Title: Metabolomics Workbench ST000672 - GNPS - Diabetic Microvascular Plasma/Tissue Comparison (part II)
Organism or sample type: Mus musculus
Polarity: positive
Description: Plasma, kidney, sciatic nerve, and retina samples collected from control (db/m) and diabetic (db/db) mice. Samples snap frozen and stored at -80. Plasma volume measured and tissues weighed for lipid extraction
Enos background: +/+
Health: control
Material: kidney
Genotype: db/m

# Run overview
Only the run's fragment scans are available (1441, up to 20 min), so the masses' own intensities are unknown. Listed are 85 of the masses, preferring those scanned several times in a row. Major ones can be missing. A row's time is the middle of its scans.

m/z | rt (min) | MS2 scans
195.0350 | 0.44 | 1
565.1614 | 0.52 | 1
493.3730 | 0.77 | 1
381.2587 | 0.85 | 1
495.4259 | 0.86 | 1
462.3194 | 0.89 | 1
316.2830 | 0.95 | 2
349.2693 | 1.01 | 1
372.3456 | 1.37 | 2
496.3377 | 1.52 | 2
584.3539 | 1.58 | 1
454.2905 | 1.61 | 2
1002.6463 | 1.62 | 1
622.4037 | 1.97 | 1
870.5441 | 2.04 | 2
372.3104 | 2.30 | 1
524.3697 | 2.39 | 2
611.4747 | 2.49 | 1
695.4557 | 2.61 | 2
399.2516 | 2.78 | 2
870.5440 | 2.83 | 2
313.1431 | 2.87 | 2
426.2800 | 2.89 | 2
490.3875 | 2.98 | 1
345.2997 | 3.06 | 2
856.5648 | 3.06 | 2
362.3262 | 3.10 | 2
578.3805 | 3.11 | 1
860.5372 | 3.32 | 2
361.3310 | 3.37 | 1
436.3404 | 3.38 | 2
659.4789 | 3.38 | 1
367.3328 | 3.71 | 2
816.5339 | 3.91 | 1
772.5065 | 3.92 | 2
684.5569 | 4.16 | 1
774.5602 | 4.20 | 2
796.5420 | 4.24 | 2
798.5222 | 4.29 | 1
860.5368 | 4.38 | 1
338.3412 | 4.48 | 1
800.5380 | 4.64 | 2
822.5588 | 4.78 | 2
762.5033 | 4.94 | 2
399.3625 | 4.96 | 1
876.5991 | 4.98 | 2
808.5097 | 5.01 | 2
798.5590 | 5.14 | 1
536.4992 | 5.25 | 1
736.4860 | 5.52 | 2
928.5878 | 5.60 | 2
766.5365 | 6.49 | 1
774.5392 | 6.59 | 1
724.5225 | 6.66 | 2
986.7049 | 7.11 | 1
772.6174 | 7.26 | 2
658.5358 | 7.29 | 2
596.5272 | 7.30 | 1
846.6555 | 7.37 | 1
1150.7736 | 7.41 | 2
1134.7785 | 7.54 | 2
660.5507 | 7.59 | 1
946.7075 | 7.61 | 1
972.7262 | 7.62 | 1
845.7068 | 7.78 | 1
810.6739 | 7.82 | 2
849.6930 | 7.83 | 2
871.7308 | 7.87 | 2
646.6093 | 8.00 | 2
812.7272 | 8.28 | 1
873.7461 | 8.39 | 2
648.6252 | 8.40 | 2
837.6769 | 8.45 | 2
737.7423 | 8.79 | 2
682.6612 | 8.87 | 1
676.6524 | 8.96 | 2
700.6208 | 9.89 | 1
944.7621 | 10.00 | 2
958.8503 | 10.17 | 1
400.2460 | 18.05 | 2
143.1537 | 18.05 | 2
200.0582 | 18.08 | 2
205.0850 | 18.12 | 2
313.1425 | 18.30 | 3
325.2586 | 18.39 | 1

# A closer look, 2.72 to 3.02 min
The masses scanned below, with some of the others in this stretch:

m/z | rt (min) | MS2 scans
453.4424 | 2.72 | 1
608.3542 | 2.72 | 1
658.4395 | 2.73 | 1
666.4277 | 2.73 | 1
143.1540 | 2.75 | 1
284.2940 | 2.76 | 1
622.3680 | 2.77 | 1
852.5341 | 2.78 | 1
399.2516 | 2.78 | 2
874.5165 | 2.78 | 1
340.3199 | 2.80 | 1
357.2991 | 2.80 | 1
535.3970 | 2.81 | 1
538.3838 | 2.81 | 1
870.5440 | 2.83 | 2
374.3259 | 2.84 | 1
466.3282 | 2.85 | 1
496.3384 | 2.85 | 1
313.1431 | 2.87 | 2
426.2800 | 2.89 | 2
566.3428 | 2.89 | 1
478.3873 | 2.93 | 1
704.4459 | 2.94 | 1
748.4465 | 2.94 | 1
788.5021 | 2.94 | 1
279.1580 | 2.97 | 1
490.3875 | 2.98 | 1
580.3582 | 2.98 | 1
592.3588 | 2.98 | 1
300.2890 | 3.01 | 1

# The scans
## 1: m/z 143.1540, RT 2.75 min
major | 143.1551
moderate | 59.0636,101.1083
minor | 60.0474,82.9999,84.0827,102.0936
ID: Ion C8H19N2+, likely [M+H]+ of C8H18N2; structure open.

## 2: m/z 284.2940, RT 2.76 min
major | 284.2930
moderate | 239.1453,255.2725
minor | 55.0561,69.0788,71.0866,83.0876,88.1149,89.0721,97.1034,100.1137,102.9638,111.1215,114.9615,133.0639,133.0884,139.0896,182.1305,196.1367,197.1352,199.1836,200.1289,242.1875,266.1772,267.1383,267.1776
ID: Best ion formula, uncertain: C18H38NO+. A better scan would help confirm this.

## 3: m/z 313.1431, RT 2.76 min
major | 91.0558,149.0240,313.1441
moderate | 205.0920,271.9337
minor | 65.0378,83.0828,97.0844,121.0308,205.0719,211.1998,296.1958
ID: Best ion formula, uncertain: C19H21O4+. A better scan would help confirm this.

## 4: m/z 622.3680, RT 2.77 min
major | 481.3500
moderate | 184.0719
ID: Composition C30H57NO10P+; not identified further. Class: Glycerophospholipids.
Peak assignments:
  481.3500 C28H49O6+

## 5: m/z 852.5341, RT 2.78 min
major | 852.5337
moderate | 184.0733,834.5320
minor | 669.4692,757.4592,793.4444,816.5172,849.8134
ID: Ion C46H79NO11P+, likely [M+H]+ of C46H78NO11P; structure open. Class: Glycerophospholipids. Another ion of the same compound would help confirm this.
Peak assignments:
  757.4592 C40H70O11P+ loss of C6H9N
  816.5172 C46H75NO9P+ loss of 2 H2O
  834.5320 C46H77NO10P+ loss of H2O
  852.5337 C46H79NO11P+ (precursor)

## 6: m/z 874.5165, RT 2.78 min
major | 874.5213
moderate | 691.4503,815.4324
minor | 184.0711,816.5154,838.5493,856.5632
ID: Comes out with scan 5, and together they fit one molecule, C46H78NO11P, as [M+H]+ there and [M+Na]+ here. So this ion is probably C46H78NNaO11P+.

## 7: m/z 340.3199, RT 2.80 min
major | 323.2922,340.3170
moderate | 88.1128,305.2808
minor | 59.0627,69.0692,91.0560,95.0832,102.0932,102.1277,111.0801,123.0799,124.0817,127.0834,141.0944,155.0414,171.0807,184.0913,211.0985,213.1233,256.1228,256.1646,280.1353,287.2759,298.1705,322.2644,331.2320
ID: Best ion formula, uncertain: C21H42NO2+.
Peak assignments:
  69.0692 C5H9+
  88.1128 C5H14N+
  102.1277 C6H16N+
  111.0801 C7H11O+
  123.0799 C8H11O+
  305.2808 C21H37O+ loss of H2O + NH3
  323.2922 C21H39O2+ loss of NH3
  340.3170 C21H42NO2+ (precursor)

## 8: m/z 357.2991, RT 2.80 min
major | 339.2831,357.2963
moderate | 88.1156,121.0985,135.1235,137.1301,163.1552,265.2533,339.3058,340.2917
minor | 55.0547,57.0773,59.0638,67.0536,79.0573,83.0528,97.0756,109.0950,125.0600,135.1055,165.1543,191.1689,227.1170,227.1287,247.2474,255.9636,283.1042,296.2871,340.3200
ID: Best ion formula, uncertain: C21H41O4+.

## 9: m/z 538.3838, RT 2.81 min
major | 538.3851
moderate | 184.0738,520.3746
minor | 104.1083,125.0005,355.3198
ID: [M+H]+ of LPC 19:0, C27H56NO7P (rule-based lipid annotation).
Peak assignments:
  104.1083 C5H14NO+
  125.0005 C2H6O4P+
  355.3198 C22H43O3+
  520.3746 C27H55NO6P+ loss of H2O
  538.3851 C27H57NO7P+ (precursor)

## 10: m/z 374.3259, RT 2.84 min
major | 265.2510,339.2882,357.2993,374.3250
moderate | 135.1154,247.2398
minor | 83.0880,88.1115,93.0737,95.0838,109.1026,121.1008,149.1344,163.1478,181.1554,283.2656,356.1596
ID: Lipid MG 18:1 (C21H40O4, [M+NH4]+); chains and positions are not fixed.
Peak assignments:
  121.1008 C9H13+
  135.1154 C10H15+
  163.1478 C12H19+
  247.2398 C18H31+
  265.2510 C18H33O+
  339.2882 C21H39O3+ loss of H2O + NH3
  357.2993 C21H41O4+ loss of NH3
  374.3250 C21H44NO4+ (precursor)

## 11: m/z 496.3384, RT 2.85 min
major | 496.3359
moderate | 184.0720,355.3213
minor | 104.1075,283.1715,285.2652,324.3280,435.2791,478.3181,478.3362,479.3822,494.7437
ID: Composition C24H51NO7P+; not identified further. Class: Glycerophospholipids.
Peak assignments:
  104.1075 C5H14NO+
  324.3280 C21H42NO+
  355.3213 C22H43O3+
  496.3359 C24H51NO7P+ (precursor)

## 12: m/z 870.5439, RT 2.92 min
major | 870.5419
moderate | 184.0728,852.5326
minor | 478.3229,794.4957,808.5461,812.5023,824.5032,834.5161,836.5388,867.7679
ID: Losses from the precursor: H2O to 852.5326, C2H6O to 824.5032.

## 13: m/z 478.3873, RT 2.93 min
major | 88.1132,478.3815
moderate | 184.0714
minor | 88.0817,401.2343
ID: Fragments with one fitting formula: 88.1132 C5H14N+. Candidate ion formulas, none certain: C29H52NO4+ 0.44.

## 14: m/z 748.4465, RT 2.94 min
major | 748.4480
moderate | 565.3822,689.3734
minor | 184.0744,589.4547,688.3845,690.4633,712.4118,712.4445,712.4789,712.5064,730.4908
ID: Losses from the precursor: C3H9N to 689.3734. Candidate ion formulas, none certain: C43H62N3O8+ 0.35.

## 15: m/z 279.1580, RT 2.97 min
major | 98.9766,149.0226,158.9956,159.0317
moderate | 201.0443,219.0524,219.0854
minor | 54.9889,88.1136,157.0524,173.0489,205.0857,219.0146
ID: Likely calcium adduct ion: CaC10H27N2O4+.

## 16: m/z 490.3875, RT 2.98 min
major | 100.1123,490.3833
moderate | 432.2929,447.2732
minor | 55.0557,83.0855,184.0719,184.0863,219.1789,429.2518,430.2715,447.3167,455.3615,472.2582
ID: Best ion formula, uncertain: C30H52NO4+. A better scan would help confirm this.
Peak assignments:
  83.0855 C6H11+
  100.1123 C6H14N+
  490.3833 C30H52NO4+ (precursor)

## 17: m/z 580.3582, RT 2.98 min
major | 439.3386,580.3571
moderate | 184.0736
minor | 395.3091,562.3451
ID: Composition C28H55NO9P+; not identified further. Class: Glycerophospholipids.
Peak assignments:
  439.3386 C26H47O5+
  562.3451 C28H53NO8P+ loss of H2O
  580.3571 C28H55NO9P+ (precursor)

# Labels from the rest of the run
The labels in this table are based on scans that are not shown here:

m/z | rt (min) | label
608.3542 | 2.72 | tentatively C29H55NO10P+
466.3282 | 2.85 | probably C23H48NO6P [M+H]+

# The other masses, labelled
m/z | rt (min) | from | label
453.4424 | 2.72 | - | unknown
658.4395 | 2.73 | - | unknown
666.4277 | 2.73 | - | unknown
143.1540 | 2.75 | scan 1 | probably C8H18N2 [M+H]+
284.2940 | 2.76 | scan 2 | tentatively C18H38NO+
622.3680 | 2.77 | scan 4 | C30H57NO10P+
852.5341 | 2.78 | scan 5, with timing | probably [M+H]+ of the molecule that gives 874.5165 (C46H78NO11P)
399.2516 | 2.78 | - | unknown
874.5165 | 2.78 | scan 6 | probably C46H78NO11P [M+Na]+
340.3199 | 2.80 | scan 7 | tentatively C21H42NO2+
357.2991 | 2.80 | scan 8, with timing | probably [M+H]+ of the molecule that gives 374.3259 (MG 18:1)
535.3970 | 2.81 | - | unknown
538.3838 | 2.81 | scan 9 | LPC 19:0, C27H56NO7P [M+H]+
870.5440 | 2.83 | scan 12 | unknown
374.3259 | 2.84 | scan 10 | MG 18:1, C21H40O4 [M+NH4]+
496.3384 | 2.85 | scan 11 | C24H51NO7P+
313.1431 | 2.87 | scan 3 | tentatively C19H21O4+
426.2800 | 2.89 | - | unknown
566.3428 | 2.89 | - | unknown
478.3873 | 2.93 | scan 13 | unknown
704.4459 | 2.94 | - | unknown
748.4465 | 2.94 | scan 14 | unknown
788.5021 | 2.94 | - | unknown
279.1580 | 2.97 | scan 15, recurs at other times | probably a calcium adduct ion (perhaps background, or a peak's tail)
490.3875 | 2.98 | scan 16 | tentatively C30H52NO4+
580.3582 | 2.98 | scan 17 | C28H55NO9P+
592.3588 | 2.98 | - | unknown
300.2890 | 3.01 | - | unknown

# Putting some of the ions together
- At 2.78 min, 2 masses probably come from one molecule, C46H78NO11P: 874.5165 [M+Na]+ and 852.5341 [M+H]+.
- At 2.84 min, 2 masses probably come from one molecule, MG 18:1 (C21H40O4): 374.3259 [M+NH4]+ and 357.2991 [M+H]+.